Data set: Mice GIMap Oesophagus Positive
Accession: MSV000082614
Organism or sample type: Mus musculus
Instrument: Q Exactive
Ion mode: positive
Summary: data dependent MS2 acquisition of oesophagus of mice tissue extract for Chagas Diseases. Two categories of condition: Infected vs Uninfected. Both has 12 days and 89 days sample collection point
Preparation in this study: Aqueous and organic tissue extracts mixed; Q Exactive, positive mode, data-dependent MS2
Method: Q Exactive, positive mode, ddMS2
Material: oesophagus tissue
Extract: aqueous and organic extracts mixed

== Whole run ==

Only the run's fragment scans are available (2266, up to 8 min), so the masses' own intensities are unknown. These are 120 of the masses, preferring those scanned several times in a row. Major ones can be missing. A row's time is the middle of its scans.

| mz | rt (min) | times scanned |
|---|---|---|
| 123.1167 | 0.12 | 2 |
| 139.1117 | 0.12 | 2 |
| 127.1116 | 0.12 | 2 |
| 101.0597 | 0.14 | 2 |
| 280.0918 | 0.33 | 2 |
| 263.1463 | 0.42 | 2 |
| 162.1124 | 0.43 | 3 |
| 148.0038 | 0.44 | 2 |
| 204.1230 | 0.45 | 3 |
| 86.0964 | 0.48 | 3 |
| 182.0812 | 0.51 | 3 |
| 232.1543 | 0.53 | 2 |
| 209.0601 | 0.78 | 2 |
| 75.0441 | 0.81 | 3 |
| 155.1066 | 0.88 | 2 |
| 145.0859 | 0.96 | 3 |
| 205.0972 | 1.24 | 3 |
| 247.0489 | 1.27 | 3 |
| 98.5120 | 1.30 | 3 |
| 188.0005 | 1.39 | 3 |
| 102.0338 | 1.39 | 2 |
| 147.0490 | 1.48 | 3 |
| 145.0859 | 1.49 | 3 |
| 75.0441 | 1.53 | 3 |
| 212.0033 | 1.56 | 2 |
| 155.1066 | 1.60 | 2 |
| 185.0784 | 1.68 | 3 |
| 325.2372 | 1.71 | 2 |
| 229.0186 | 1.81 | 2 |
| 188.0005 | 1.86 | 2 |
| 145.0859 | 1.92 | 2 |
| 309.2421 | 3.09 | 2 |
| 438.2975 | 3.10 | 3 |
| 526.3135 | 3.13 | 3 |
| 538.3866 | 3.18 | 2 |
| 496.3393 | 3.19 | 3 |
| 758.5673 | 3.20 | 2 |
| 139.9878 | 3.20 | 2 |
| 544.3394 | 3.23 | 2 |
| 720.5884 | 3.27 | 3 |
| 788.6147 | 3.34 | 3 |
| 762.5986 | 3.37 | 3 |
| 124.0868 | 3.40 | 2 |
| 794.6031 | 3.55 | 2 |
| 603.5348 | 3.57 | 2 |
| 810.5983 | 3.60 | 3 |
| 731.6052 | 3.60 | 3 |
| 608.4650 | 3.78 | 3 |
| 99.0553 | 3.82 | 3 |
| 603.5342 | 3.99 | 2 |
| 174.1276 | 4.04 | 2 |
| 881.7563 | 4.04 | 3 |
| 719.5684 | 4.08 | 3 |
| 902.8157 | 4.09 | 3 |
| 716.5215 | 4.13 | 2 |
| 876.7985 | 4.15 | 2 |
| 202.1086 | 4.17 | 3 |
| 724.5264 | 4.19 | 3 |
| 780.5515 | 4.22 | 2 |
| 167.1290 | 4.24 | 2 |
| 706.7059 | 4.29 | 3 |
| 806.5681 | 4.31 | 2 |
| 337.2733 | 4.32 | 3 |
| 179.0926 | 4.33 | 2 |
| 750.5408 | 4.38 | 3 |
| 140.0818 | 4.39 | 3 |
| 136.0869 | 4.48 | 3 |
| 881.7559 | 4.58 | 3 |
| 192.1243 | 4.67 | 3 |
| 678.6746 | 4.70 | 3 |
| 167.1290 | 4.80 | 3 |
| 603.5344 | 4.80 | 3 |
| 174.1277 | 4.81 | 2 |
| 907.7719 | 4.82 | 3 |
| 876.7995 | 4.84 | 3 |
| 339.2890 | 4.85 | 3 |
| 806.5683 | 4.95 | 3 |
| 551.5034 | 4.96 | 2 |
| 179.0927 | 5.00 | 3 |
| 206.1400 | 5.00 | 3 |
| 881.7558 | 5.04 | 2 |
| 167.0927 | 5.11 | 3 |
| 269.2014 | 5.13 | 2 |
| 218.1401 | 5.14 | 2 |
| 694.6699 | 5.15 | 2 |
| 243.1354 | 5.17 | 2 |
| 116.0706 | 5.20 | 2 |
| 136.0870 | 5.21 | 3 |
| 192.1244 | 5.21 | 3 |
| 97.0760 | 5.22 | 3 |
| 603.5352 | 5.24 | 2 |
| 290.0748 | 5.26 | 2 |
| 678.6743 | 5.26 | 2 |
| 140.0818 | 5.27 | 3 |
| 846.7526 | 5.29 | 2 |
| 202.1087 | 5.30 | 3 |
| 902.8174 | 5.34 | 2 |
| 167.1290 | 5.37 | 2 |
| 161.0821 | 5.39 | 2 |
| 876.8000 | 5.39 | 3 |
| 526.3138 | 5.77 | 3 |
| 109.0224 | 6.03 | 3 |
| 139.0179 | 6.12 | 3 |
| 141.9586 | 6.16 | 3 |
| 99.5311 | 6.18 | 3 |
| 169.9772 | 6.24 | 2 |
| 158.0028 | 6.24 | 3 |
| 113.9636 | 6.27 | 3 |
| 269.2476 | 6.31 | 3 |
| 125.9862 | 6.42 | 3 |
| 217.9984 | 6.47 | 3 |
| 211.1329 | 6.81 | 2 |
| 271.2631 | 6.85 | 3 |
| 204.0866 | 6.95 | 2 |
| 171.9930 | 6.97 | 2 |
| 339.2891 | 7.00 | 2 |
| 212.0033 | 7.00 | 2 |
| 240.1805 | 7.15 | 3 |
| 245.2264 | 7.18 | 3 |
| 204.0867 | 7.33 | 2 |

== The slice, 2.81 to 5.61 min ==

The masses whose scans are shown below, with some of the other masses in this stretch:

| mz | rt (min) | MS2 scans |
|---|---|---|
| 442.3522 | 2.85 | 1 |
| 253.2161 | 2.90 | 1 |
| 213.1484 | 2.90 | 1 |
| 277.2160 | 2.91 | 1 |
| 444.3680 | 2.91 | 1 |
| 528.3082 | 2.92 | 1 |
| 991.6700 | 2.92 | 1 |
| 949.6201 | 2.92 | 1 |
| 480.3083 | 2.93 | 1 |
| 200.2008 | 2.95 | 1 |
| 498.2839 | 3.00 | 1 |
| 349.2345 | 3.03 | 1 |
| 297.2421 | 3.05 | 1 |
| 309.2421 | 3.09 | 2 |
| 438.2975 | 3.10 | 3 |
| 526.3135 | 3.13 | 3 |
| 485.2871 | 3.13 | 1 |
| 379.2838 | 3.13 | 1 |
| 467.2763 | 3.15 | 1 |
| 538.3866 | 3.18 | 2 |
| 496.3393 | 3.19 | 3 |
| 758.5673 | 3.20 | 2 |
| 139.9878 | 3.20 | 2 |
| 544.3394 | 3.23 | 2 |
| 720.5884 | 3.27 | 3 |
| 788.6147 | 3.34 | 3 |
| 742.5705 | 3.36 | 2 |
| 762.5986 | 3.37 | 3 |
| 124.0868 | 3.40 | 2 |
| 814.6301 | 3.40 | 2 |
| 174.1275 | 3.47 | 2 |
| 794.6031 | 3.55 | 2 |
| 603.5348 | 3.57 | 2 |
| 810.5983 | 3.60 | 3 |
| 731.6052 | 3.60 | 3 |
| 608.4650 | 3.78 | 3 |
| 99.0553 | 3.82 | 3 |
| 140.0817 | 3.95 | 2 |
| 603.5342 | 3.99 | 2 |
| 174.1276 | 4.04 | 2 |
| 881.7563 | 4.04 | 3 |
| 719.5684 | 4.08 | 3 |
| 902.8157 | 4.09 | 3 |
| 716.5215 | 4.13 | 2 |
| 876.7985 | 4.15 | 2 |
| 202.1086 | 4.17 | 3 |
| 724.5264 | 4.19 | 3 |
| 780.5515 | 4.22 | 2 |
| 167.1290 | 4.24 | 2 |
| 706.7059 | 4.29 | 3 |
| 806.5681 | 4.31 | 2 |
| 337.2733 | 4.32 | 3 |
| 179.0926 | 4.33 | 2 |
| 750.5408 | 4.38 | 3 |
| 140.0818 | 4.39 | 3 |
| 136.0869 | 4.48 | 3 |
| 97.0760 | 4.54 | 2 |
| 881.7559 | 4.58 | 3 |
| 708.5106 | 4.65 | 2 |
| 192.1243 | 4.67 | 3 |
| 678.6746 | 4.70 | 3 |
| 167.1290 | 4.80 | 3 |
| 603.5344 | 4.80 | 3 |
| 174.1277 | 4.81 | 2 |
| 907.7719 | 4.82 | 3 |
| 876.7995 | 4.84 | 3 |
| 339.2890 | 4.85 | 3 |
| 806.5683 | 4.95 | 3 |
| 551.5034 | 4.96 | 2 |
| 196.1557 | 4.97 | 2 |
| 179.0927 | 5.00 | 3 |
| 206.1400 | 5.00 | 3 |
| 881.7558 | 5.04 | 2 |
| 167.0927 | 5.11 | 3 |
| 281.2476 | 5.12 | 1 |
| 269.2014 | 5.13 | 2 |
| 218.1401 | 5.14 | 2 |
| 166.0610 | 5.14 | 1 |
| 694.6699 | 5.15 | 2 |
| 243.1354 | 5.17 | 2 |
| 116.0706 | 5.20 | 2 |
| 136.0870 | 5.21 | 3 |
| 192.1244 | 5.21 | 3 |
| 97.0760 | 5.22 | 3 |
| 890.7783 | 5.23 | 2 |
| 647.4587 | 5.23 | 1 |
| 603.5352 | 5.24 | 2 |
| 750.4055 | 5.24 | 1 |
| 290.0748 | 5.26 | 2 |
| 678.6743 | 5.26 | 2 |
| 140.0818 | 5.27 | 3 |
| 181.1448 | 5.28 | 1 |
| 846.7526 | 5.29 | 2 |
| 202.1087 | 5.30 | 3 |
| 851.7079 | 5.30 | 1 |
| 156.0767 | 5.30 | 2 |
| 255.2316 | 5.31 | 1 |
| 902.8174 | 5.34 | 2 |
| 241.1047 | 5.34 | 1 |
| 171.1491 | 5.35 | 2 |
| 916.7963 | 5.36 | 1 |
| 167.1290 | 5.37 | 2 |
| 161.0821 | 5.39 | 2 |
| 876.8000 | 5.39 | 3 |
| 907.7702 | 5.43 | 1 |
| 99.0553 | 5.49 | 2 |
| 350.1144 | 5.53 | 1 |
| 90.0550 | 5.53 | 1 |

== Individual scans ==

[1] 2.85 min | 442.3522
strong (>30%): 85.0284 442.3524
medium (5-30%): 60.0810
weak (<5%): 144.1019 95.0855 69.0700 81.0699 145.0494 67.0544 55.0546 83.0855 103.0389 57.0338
[M+H]+ of CAR 18:1;O, C25H47NO5 (rule-based lipid annotation).
Peak formulas, by exact mass: 60.0810 = C3H10N+; 85.0284 = C4H5O2+; 442.3524 = C25H48NO5+ precursor

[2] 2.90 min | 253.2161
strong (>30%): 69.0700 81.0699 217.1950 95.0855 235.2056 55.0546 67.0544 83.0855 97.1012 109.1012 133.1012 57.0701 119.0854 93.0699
Ion formula C16H29O2+; adduct and structure open. Likely class: Fatty Acyls.
Peak formulas, by exact mass: 55.0546 = C4H7+; 57.0701 = C4H9+; 67.0544 = C5H7+; 69.0700 = C5H9+; 81.0699 = C6H9+; 83.0855 = C6H11+; 93.0699 = C7H9+; 95.0855 = C7H11+; 97.1012 = C7H13+; 109.1012 = C8H13+; 119.0854 = C9H11+; 133.1012 = C10H13+; 217.1950 = C16H25+; 235.2056 = C16H27O+

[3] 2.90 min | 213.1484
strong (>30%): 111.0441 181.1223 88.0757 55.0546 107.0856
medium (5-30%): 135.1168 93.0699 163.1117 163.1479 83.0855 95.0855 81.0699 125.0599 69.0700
C12H21O3+; most likely C12H20O3 as [M+H]+. No structure assigned.
Peak formulas, by exact mass: 55.0546 = C4H7+; 69.0700 = C5H9+; 81.0699 = C6H9+; 83.0855 = C6H11+; 93.0699 = C7H9+; 95.0855 = C7H11+; 107.0856 = C8H11+; 111.0441 = C6H7O2+; 125.0599 = C7H9O2+; 135.1168 = C10H15+; 163.1117 = C11H15O+; 181.1223 = C11H17O2+

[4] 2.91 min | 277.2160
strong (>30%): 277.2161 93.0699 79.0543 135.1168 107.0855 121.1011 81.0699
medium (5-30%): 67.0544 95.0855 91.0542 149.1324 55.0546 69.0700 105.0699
Ion formula C18H29O2+; adduct and structure open. Likely class: Fatty Acyls.
Peak formulas, by exact mass: 55.0546 = C4H7+; 67.0544 = C5H7+; 69.0700 = C5H9+; 79.0543 = C6H7+; 81.0699 = C6H9+; 91.0542 = C7H7+; 93.0699 = C7H9+; 95.0855 = C7H11+; 105.0699 = C8H9+; 107.0855 = C8H11+; 121.1011 = C9H13+; 135.1168 = C10H15+; 149.1324 = C11H17+; 277.2161 = C18H29O2+ precursor

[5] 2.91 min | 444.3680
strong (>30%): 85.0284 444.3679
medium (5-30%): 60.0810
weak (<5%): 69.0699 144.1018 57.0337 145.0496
acylcarnitine; CAR 18:0;O; C25H49NO5; [M+H]+. Only the carbons, unsaturation and extra oxygens of the chain are known.
Peak formulas, by exact mass: 60.0810 = C3H10N+; 85.0284 = C4H5O2+; 444.3679 = C25H50NO5+ precursor

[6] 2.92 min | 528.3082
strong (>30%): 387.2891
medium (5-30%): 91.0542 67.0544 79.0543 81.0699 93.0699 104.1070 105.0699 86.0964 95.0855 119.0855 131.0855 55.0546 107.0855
lysophosphatidylethanolamine; LPE 22:5; C27H46NO7P; [M+H]+.
Peak formulas, by exact mass: 55.0546 = C4H7+; 67.0544 = C5H7+; 79.0543 = C6H7+; 81.0699 = C6H9+; 91.0542 = C7H7+; 93.0699 = C7H9+; 95.0855 = C7H11+; 105.0699 = C8H9+; 107.0855 = C8H11+; 119.0855 = C9H11+; 131.0855 = C10H11+; 387.2891 = C25H39O3+

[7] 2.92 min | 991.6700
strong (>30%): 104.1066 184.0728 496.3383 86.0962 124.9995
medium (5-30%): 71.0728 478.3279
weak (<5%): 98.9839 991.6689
Ion formula C48H101N2O14P2+; adduct and structure open. Likely class: Glycerophospholipids.
Peak formulas, by exact mass: 86.0962 = C5H12N+; 98.9839 = H4O4P+; 104.1066 = C5H14NO+; 124.9995 = C2H6O4P+; 184.0728 = C5H15NO4P+; 478.3279 = C24H49NO6P+; 991.6689 = C48H101N2O14P2+ precursor

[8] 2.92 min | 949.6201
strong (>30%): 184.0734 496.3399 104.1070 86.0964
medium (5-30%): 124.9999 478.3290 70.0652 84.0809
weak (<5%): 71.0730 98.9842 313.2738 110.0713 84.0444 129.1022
Small ions: 104.1070 C5H14NO+, 86.0964 C5H12N+, 84.0809 C5H10N+, 70.0652 C4H8N+.

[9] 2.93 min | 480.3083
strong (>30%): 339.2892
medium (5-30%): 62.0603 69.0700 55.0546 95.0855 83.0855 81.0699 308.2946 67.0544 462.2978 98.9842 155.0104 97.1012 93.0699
Comes out with scan 1, and the two masses fit one molecule, C25H47NO5, as [M+H]+ there and [M+K]+ here. Going by this scan only: Lipid: LPE 18:1 (C23H46NO7P, [M+H]+). The chain is known only by its carbons and double bonds.
Peak formulas, by exact mass: 55.0546 = C4H7+; 62.0603 = C2H8NO+; 67.0544 = C5H7+; 69.0700 = C5H9+; 81.0699 = C6H9+; 83.0855 = C6H11+; 93.0699 = C7H9+; 95.0855 = C7H11+; 97.1012 = C7H13+; 98.9842 = H4O4P+; 155.0104 = C3H8O5P+; 308.2946 = C20H38NO+; 339.2892 = C21H39O3+; 462.2978 = C23H45NO6P+

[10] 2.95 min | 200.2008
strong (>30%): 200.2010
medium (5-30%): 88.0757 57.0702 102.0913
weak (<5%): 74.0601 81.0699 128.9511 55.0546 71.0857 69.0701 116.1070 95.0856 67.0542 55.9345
[M+H]+ of C12H25NO; probably Dodecanamide, CCCCCCCCCCCC(N)=O or a near isomer. Likely class: Fatty Acyls.
Peak formulas, by exact mass: 55.0546 = C4H7+; 57.0702 = C4H9+; 67.0542 = C5H7+; 69.0701 = C5H9+; 71.0857 = C5H11+; 74.0601 = C3H8NO+; 81.0699 = C6H9+; 88.0757 = C4H10NO+; 95.0856 = C7H11+; 102.0913 = C5H12NO+; 116.1070 = C6H14NO+; 200.2010 = C12H26NO+ precursor

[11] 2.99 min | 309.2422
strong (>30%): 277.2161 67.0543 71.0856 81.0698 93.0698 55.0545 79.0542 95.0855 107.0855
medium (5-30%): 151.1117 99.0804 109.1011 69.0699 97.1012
Tentatively the lipid FA 18:3;O methyl ester (C19H32O3, [M+H]+).
Peak formulas, by exact mass: 55.0545 = C4H7+; 67.0543 = C5H7+; 69.0699 = C5H9+; 71.0856 = C5H11+; 79.0542 = C6H7+; 81.0698 = C6H9+; 93.0698 = C7H9+; 95.0855 = C7H11+; 97.1012 = C7H13+; 99.0804 = C6H11O+; 107.0855 = C8H11+; 109.1011 = C8H13+; 151.1117 = C10H15O+; 277.2161 = C18H29O2+

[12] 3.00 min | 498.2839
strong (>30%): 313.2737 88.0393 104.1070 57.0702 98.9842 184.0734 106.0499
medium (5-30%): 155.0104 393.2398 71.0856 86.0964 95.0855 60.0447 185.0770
Probably LPS 16:0, C22H44NO9P, as [M+H]+.
Peak formulas, by exact mass: 57.0702 = C4H9+; 60.0447 = C2H6NO+; 71.0856 = C5H11+; 86.0964 = C5H12N+; 88.0393 = C3H6NO2+; 95.0855 = C7H11+; 98.9842 = H4O4P+; 104.1070 = C5H14NO+; 106.0499 = C3H8NO3+; 155.0104 = C3H8O5P+; 184.0734 = C5H15NO4P+; 313.2737 = C19H37O3+; 393.2398 = C19H38O6P+

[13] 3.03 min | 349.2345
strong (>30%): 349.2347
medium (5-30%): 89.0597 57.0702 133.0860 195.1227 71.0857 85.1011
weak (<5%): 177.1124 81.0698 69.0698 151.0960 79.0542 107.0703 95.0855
C19H34NaO4+; most likely C19H34O4 as [M+Na]+. No structure assigned.
Peak formulas, by exact mass: 57.0702 = C4H9+; 69.0698 = C5H9+; 71.0857 = C5H11+; 81.0698 = C6H9+; 85.1011 = C6H13+; 151.0960 = C6H15O4+; 349.2347 = C19H34NaO4+ precursor

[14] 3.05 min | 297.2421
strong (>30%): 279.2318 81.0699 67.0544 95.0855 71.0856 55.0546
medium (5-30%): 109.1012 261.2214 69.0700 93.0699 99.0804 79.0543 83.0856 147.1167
Tentatively the lipid FA 18:2;O (C18H32O3, [M+H]+).
Peak formulas, by exact mass: 55.0546 = C4H7+; 67.0544 = C5H7+; 69.0700 = C5H9+; 71.0856 = C5H11+; 79.0543 = C6H7+; 81.0699 = C6H9+; 83.0856 = C6H11+; 93.0699 = C7H9+; 95.0855 = C7H11+; 99.0804 = C6H11O+; 109.1012 = C8H13+; 147.1167 = C11H15+; 261.2214 = C18H29O+; 279.2318 = C18H31O2+

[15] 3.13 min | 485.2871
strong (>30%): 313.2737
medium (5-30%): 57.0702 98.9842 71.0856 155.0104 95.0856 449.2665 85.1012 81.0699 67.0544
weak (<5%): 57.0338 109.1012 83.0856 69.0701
Tentatively the lipid LPG 16:0 (C22H45O9P, [M+H]+).
Peak formulas, by exact mass: 57.0338 = C3H5O+; 57.0702 = C4H9+; 67.0544 = C5H7+; 71.0856 = C5H11+; 81.0699 = C6H9+; 83.0856 = C6H11+; 85.1012 = C6H13+; 95.0856 = C7H11+; 98.9842 = H4O4P+; 109.1012 = C8H13+; 155.0104 = C3H8O5P+; 313.2737 = C19H37O3+; 449.2665 = C22H42O7P+

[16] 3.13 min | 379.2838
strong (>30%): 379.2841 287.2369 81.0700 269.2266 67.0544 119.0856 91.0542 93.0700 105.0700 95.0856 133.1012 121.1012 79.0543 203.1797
C23H39O4+; most likely C23H38O4 as [M+H]+. No structure assigned.
Peak formulas, by exact mass: 67.0544 = C5H7+; 79.0543 = C6H7+; 81.0700 = C6H9+; 91.0542 = C7H7+; 93.0700 = C7H9+; 95.0856 = C7H11+; 105.0700 = C8H9+; 119.0856 = C9H11+; 121.1012 = C9H13+; 133.1012 = C10H13+; 203.1797 = C15H23+; 269.2266 = C20H29+; 287.2369 = C20H31O+; 379.2841 = C23H39O4+ precursor

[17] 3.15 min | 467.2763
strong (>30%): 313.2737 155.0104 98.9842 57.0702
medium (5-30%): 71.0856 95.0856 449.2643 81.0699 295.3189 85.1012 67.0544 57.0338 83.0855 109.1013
Elutes with scan 15, and the two masses fit one molecule, C22H45O9P, as [M+H]+ there and [M+H-H2O]+ here. That would make the ion C22H44O8P+.
Peak formulas, by exact mass: 57.0338 = C3H5O+; 57.0702 = C4H9+; 67.0544 = C5H7+; 71.0856 = C5H11+; 81.0699 = C6H9+; 83.0855 = C6H11+; 85.1012 = C6H13+; 95.0856 = C7H11+; 98.9842 = H4O4P+; 109.1013 = C8H13+; 155.0104 = C3H8O5P+; 313.2737 = C19H37O3+

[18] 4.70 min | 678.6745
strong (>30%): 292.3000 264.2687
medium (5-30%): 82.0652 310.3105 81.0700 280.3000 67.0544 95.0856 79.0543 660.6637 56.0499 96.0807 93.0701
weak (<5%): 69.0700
Level 3: Cer 44:1;O2 | C44H87NO3 | [M+H]+. Only the total of carbons and double bonds is known.
Peak formulas, by exact mass: 56.0499 = C3H6N+; 67.0544 = C5H7+; 69.0700 = C5H9+; 79.0543 = C6H7+; 81.0700 = C6H9+; 82.0652 = C5H8N+; 93.0701 = C7H9+; 95.0856 = C7H11+; 96.0807 = C6H10N+; 264.2687 = C18H34N+; 280.3000 = C19H38N+; 292.3000 = C20H38N+; 310.3105 = C20H40NO+; 660.6637 = C44H86NO2+

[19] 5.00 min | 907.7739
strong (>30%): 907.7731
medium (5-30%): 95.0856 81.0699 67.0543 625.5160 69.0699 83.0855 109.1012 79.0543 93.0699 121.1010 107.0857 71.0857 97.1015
C57H104NaO6+; most likely C57H104O6 as [M+Na]+. No structure assigned. Likely class: Glycerolipids.
Peak formulas, by exact mass: 67.0543 = C5H7+; 69.0699 = C5H9+; 71.0857 = C5H11+; 79.0543 = C6H7+; 81.0699 = C6H9+; 83.0855 = C6H11+; 93.0699 = C7H9+; 95.0856 = C7H11+; 97.1015 = C7H13+; 107.0857 = C8H11+; 109.1012 = C8H13+; 121.1010 = C9H13+; 625.5160 = C39H70NaO4+; 907.7731 = C57H104NaO6+ precursor

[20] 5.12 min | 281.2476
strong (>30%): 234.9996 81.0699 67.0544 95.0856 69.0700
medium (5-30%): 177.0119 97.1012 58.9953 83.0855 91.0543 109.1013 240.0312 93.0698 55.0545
Ion formula C18H33O2+; adduct and structure open. Likely class: Fatty Acyls.
Peak formulas, by exact mass: 55.0545 = C4H7+; 67.0544 = C5H7+; 69.0700 = C5H9+; 81.0699 = C6H9+; 83.0855 = C6H11+; 91.0543 = C7H7+; 93.0698 = C7H9+; 95.0856 = C7H11+; 97.1012 = C7H13+; 109.1013 = C8H13+

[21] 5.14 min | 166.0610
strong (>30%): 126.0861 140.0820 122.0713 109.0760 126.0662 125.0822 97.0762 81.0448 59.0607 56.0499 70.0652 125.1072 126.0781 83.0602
Mass differences fit CO2 to 122.0713. Small ions: 126.0662 C5H8N3O+, 122.0713 C6H8N3+, 83.0602 C4H7N2+, 81.0448 C4H5N2+, 70.0652 C4H8N+, 59.0607 C2H7N2+, 56.0499 C3H6N+.

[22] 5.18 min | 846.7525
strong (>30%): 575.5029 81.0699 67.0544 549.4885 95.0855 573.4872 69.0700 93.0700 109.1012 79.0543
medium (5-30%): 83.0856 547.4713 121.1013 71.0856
Level 3: TG 50:3 | C53H96O6 | [M+NH4]+.
Peak formulas, by exact mass: 67.0544 = C5H7+; 69.0700 = C5H9+; 71.0856 = C5H11+; 79.0543 = C6H7+; 81.0699 = C6H9+; 83.0856 = C6H11+; 93.0700 = C7H9+; 95.0855 = C7H11+; 109.1012 = C8H13+; 121.1013 = C9H13+; 547.4713 = C35H63O4+; 549.4885 = C35H65O4+; 573.4872 = C37H65O4+; 575.5029 = C37H67O4+

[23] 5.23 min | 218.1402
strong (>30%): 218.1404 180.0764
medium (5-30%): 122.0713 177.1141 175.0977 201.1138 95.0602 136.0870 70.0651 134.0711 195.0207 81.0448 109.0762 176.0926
Ion formula C11H16N5+; adduct and structure open. A better scan would help confirm this.
Peak formulas, by exact mass: 70.0651 = C4H8N+; 81.0448 = C4H5N2+; 95.0602 = C5H7N2+; 109.0762 = C6H9N2+; 122.0713 = C6H8N3+; 134.0711 = C7H8N3+; 136.0870 = C7H10N3+; 175.0977 = C9H11N4+; 176.0926 = C8H10N5+; 201.1138 = C11H13N4+; 218.1404 = C11H16N5+ precursor

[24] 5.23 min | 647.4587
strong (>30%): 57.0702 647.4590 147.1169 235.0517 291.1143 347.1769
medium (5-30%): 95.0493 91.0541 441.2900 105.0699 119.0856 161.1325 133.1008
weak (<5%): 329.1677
Tentatively Irgafos 168, CC(C)(C)c1ccc(OP(Oc2ccc(C(C)(C)C)cc2C(C)(C)C)Oc2ccc(C(C)(C)C)cc2C(C)(C)C)c(C(C)(C)C)c1 (C42H63O3P, [M+H]+). Likely class: Benzene and substituted derivatives.
Possible structures for C42H63O3P [M+H]+ (probability): Irgafos 168, CC(C)(C)c1ccc(OP(Oc2ccc(C(C)(C)C)cc2C(C)(C)C)Oc2ccc(C(C)(C)C)cc2C(C)(C)C)c(C(C)(C)C)c1 (51%); tris(3,5-ditert-butylphenyl) phosphite, CC(C)(C)c1cc(OP(Oc2cc(C(C)(C)C)cc(C(C)(C)C)c2)Oc2cc(C(C)(C)C)cc(C(C)(C)C)c2)cc(C(C)(C)C)c1 (7%); not listed (42%)
Peak formulas, by exact mass: 57.0702 = C4H9+; 91.0541 = C7H7+; 105.0699 = C8H9+; 119.0856 = C9H11+; 133.1008 = C10H13+; 147.1169 = C11H15+; 161.1325 = C12H17+; 235.0517 = C12H12O3P+; 291.1143 = C16H20O3P+; 347.1769 = C20H28O3P+; 647.4590 = C42H64O3P+ precursor

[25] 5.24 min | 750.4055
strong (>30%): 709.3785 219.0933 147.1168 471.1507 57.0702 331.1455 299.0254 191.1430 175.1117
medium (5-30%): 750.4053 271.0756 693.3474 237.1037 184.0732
Small ions: 147.1168 C11H15+, 57.0702 C4H9+.

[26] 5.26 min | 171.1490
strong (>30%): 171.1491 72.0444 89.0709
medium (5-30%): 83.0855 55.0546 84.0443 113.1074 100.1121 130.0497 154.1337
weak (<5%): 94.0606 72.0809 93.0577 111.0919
Tentatively 3-Cyclohexyl-1,1-dimethylurea, CN(C)C(=O)NC1CCCCC1 or a related isomer (C9H18N2O, [M+H]+).
Possible structures for C9H18N2O [M+H]+ (probability): 3-Cyclohexyl-1,1-dimethylurea, CN(C)C(=O)NC1CCCCC1 (44%); not listed (56%)
Peak formulas, by exact mass: 55.0546 = C4H7+; 72.0444 = C3H6NO+; 72.0809 = C4H10N+; 83.0855 = C6H11+; 84.0443 = C4H6NO+; 89.0709 = C3H9N2O+; 100.1121 = C6H14N+; 113.1074 = C6H13N2+; 171.1491 = C9H19N2O+ precursor

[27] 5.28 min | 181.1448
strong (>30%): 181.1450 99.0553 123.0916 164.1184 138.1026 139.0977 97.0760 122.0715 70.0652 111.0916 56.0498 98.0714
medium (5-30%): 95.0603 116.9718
Ion formula C9H17N4+; adduct and structure open.
Peak formulas, by exact mass: 56.0498 = C3H6N+; 70.0652 = C4H8N+; 95.0603 = C5H7N2+; 97.0760 = C5H9N2+; 98.0714 = C4H8N3+; 111.0916 = C6H11N2+; 122.0715 = C6H8N3+; 123.0916 = C7H11N2+; 138.1026 = C7H12N3+; 139.0977 = C6H11N4+; 164.1184 = C9H14N3+; 181.1450 = C9H17N4+ precursor

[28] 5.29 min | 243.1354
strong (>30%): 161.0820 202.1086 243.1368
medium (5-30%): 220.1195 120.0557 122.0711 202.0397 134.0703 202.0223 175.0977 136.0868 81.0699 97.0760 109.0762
Small ions: 161.0820 C8H9N4+, 136.0868 C7H10N3+, 122.0711 C6H8N3+, 120.0557 C6H6N3+, 109.0762 C6H9N2+, 97.0760 C5H9N2+, 81.0699 C6H9+. Ranked ion formulas (unconfirmed): C12H15N6+, score 0.37.

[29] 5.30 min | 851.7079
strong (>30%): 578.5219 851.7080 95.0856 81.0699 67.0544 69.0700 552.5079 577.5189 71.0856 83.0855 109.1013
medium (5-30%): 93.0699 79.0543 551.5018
Comes out with scan 22, and the two masses fit one molecule, C53H96O6, as [M+NH4]+ there and [M+Na]+ here. That would make the ion C53H96NaO6+.
Peak formulas, by exact mass: 67.0544 = C5H7+; 69.0700 = C5H9+; 71.0856 = C5H11+; 79.0543 = C6H7+; 81.0699 = C6H9+; 83.0855 = C6H11+; 93.0699 = C7H9+; 95.0856 = C7H11+; 109.1013 = C8H13+; 577.5189 = C37H69O4+; 851.7080 = C53H96NaO6+ precursor

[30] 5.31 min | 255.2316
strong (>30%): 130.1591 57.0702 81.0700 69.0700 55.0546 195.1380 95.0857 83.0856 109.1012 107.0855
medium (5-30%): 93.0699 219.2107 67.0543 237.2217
Ion formula C16H31O2+; adduct and structure open.
Peak formulas, by exact mass: 55.0546 = C4H7+; 57.0702 = C4H9+; 67.0543 = C5H7+; 69.0700 = C5H9+; 81.0700 = C6H9+; 83.0856 = C6H11+; 93.0699 = C7H9+; 95.0857 = C7H11+; 107.0855 = C8H11+; 109.1012 = C8H13+; 219.2107 = C16H27+; 237.2217 = C16H29O+

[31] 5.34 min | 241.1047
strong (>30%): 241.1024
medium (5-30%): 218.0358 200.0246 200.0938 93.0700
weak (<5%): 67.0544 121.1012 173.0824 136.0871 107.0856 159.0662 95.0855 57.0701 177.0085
Small ions: 173.0824 C9H9N4+, 159.0662 C8H7N4+, 136.0871 C7H10N3+, 95.0855 C7H11+, 67.0544 C5H7+, 57.0701 C4H9+.

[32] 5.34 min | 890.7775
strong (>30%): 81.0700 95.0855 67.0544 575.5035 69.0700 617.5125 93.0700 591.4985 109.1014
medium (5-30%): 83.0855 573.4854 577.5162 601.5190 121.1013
Small ions: 121.1013 C9H13+, 109.1014 C8H13+, 95.0855 C7H11+, 93.0700 C7H9+, 83.0855 C6H11+, 81.0700 C6H9+, 69.0700 C5H9+, 67.0544 C5H7+.

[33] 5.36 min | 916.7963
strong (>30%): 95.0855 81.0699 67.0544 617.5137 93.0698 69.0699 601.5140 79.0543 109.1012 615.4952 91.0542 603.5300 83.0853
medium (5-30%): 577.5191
Tentative composition C57H106NO7+.
Peak formulas, by exact mass: 67.0544 = C5H7+; 69.0699 = C5H9+; 79.0543 = C6H7+; 81.0699 = C6H9+; 83.0853 = C6H11+; 91.0542 = C7H7+; 93.0698 = C7H9+; 95.0855 = C7H11+; 109.1012 = C8H13+; 577.5191 = C37H69O4+; 617.5137 = C39H69O5+

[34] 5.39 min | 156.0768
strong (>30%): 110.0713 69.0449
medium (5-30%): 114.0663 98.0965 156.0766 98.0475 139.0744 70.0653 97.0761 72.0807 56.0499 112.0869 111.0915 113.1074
C6H10N3O2+; most likely C6H9N3O2 as [M+H]+. No structure assigned.
Possible structures for C6H9N3O2 [M+H]+ (probability): histidine, NC(Cc1c[nH]cn1)C(=O)O (13%); 3-(1-Pyrazolyl)-alanine, NC(Cn1cccn1)C(=O)O (7%); 2-(pyrazol-1-ylamino)propanoic acid, CC(Nn1cccn1)C(=O)O (7%); not listed (73%)
Peak formulas, by exact mass: 56.0499 = C3H6N+; 69.0449 = C3H5N2+; 70.0653 = C4H8N+; 72.0807 = C4H10N+; 97.0761 = C5H9N2+; 110.0713 = C5H8N3+; 112.0869 = C5H10N3+; 114.0663 = C4H8N3O+; 139.0744 = C6H9N3O+•; 156.0766 = C6H10N3O2+ precursor

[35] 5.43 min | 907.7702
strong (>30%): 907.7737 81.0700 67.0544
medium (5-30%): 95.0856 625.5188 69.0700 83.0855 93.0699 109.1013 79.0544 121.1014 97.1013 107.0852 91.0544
C57H104NaO6+; most likely C57H104O6 as [M+Na]+. No structure assigned. Likely class: Glycerolipids.
Peak formulas, by exact mass: 67.0544 = C5H7+; 69.0700 = C5H9+; 79.0544 = C6H7+; 81.0700 = C6H9+; 83.0855 = C6H11+; 91.0544 = C7H7+; 93.0699 = C7H9+; 95.0856 = C7H11+; 97.1013 = C7H13+; 107.0852 = C8H11+; 109.1013 = C8H13+; 121.1014 = C9H13+; 625.5188 = C41H69O4+; 907.7737 = C57H104NaO6+ precursor

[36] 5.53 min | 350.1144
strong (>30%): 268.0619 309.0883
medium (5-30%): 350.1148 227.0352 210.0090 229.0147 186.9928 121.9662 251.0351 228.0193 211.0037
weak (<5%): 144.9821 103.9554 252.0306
Ranked ion formulas (unconfirmed): C14H21N3NaO4S+, score 0.13.

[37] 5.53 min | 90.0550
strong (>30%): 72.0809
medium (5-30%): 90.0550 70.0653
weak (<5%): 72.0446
Ion formula C3H8NO2+; adduct and structure open. Some main peaks are unassigned, so the spectrum may be mixed.

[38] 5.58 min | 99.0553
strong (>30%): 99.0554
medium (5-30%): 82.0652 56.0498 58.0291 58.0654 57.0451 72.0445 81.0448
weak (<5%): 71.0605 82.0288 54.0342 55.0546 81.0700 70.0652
Ion formula C4H7N2O+; adduct and structure open.
Peak formulas, by exact mass: 54.0342 = C3H4N+; 56.0498 = C3H6N+; 57.0451 = C2H5N2+; 58.0291 = C2H4NO+; 71.0605 = C3H7N2+; 72.0445 = C3H6NO+; 81.0448 = C4H5N2+; 82.0288 = C4H4NO+; 99.0554 = C4H7N2O+ precursor

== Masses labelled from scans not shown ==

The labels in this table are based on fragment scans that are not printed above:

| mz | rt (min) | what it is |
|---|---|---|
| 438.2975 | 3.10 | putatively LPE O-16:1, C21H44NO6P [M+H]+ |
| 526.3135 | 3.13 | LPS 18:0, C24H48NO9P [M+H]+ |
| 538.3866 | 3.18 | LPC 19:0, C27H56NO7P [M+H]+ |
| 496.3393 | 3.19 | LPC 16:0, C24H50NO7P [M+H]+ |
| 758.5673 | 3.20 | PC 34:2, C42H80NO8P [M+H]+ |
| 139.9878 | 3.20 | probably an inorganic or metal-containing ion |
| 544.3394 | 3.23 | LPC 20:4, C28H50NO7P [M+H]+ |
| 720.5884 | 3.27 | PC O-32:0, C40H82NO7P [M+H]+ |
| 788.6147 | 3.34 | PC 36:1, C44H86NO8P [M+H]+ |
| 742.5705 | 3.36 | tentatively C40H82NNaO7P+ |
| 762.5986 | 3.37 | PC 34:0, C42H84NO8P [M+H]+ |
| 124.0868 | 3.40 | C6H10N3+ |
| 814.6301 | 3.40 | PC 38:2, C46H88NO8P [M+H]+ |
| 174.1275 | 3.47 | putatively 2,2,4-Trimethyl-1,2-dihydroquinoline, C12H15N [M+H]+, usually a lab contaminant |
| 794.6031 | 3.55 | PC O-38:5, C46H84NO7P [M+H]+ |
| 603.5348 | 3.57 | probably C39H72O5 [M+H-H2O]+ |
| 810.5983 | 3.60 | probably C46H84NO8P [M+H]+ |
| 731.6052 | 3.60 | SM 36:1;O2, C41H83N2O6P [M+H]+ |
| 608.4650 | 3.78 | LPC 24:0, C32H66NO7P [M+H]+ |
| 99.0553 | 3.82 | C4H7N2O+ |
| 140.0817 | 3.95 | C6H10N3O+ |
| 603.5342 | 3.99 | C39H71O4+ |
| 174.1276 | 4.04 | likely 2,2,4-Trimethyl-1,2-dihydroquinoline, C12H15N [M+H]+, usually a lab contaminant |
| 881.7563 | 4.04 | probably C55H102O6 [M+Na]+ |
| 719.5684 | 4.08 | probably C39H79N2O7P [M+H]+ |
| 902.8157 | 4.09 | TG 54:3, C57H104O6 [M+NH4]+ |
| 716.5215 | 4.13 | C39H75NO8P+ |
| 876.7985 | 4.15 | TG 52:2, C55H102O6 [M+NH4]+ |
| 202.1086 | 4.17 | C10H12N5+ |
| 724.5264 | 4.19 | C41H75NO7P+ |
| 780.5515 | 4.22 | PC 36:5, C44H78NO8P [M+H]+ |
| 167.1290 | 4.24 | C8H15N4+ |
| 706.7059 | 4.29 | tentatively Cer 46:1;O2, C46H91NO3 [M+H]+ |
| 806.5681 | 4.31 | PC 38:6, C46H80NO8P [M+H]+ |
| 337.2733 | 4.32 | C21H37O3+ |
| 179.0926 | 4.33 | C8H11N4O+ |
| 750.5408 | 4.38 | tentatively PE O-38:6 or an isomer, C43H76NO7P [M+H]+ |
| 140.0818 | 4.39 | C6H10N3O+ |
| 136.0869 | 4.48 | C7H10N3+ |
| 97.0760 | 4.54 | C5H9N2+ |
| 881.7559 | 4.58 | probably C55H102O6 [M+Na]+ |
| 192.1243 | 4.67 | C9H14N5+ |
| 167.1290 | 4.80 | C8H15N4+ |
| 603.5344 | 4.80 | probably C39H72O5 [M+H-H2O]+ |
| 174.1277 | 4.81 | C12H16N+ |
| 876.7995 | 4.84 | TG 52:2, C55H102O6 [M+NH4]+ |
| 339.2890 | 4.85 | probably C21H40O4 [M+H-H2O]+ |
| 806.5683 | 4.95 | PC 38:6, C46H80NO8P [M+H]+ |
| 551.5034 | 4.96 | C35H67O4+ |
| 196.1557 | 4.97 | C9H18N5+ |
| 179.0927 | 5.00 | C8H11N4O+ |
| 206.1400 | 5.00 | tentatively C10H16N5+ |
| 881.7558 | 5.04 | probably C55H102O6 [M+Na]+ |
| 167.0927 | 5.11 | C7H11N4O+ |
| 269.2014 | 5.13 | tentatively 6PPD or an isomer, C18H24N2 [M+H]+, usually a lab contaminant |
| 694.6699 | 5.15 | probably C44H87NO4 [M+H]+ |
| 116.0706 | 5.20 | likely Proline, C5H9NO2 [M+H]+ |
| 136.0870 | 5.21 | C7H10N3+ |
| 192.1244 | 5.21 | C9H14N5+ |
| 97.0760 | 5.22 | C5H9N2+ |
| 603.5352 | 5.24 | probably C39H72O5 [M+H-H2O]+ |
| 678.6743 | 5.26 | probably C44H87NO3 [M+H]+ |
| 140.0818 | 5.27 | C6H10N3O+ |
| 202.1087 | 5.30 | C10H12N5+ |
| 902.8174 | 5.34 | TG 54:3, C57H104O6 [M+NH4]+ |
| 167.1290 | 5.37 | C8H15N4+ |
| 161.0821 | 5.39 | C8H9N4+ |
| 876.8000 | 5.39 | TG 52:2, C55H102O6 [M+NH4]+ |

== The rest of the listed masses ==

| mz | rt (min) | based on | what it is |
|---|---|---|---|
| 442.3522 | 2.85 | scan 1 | CAR 18:1;O, C25H47NO5 [M+H]+ |
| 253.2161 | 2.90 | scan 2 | C16H29O2+ |
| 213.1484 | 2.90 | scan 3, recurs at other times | probably C12H20O3 [M+H]+ (perhaps background, or a peak's tail) |
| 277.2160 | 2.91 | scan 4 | C18H29O2+ |
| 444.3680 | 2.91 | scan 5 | CAR 18:0;O, C25H49NO5 [M+H]+ |
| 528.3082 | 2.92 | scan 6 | LPE 22:5, C27H46NO7P [M+H]+ |
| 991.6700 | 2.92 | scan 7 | C48H101N2O14P2+ |
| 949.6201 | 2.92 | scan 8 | no label |
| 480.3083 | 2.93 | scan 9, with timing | LPE 18:1, C23H46NO7P [M+H]+, though it may just be [M+K]+ of the molecule that gives 442.3522 (CAR 18:1;O) |
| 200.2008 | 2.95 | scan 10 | likely Dodecanamide or an isomer, C12H25NO [M+H]+, usually a lab contaminant |
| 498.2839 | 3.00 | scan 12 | likely LPS 16:0, C22H44NO9P [M+H]+ |
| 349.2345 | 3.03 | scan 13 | probably C19H34O4 [M+Na]+ |
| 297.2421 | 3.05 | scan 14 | tentatively FA 18:2;O, C18H32O3 [M+H]+ |
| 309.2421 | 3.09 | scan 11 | tentatively FA 18:3;O methyl ester, C19H32O3 [M+H]+ |
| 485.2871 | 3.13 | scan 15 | tentatively LPG 16:0, C22H45O9P [M+H]+ |
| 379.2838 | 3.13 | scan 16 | probably C23H38O4 [M+H]+ |
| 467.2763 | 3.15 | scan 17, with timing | probably [M+H-H2O]+ of the molecule that gives 485.2871 (tentatively LPG 16:0) |
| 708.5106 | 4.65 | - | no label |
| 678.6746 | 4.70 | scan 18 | Cer 44:1;O2, C44H87NO3 [M+H]+ |
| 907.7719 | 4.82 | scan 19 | probably C57H104O6 [M+Na]+ |
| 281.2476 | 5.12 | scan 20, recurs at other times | C18H33O2+ (perhaps background, or a peak's tail) |
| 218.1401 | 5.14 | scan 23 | probably C11H16N5+ |
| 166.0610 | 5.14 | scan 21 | no label |
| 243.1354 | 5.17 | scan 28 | no label |
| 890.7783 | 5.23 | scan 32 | no label |
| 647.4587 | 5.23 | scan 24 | tentatively Irgafos 168, C42H63O3P [M+H]+, usually a lab contaminant |
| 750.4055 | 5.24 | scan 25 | no label |
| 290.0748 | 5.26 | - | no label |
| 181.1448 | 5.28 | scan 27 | C9H17N4+ |
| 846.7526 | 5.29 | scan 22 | TG 50:3, C53H96O6 [M+NH4]+ |
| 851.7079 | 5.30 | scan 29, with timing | probably [M+Na]+ of the molecule that gives 846.7526 (TG 50:3) |
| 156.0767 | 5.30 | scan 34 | probably C6H9N3O2 [M+H]+ |
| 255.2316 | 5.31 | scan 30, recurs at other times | C16H31O2+ (perhaps background, or a peak's tail) |
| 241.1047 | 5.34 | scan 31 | no label |
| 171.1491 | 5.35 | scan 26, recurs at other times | tentatively 3-Cyclohexyl-1,1-dimethylurea or an isomer, C9H18N2O [M+H]+ (perhaps background, or a peak's tail) |
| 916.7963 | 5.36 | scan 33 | tentatively C57H106NO7+ |
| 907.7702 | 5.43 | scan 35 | probably C57H104O6 [M+Na]+ |
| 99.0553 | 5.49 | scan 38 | C4H7N2O+ |
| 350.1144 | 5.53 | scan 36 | no label |
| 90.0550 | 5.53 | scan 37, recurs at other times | probably C3H8NO2+ (the spectrum may be mixed) (perhaps background, or a peak's tail) |

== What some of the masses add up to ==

- At 3.13 min, 2 masses probably come from one molecule, tentatively LPG 16:0 (C22H45O9P): 485.2871 [M+H]+ and 467.2763 [M+H-H2O]+.
- At 5.29 min, 2 masses probably come from one molecule, TG 50:3 (C53H96O6): 846.7526 [M+NH4]+ and 851.7079 [M+Na]+.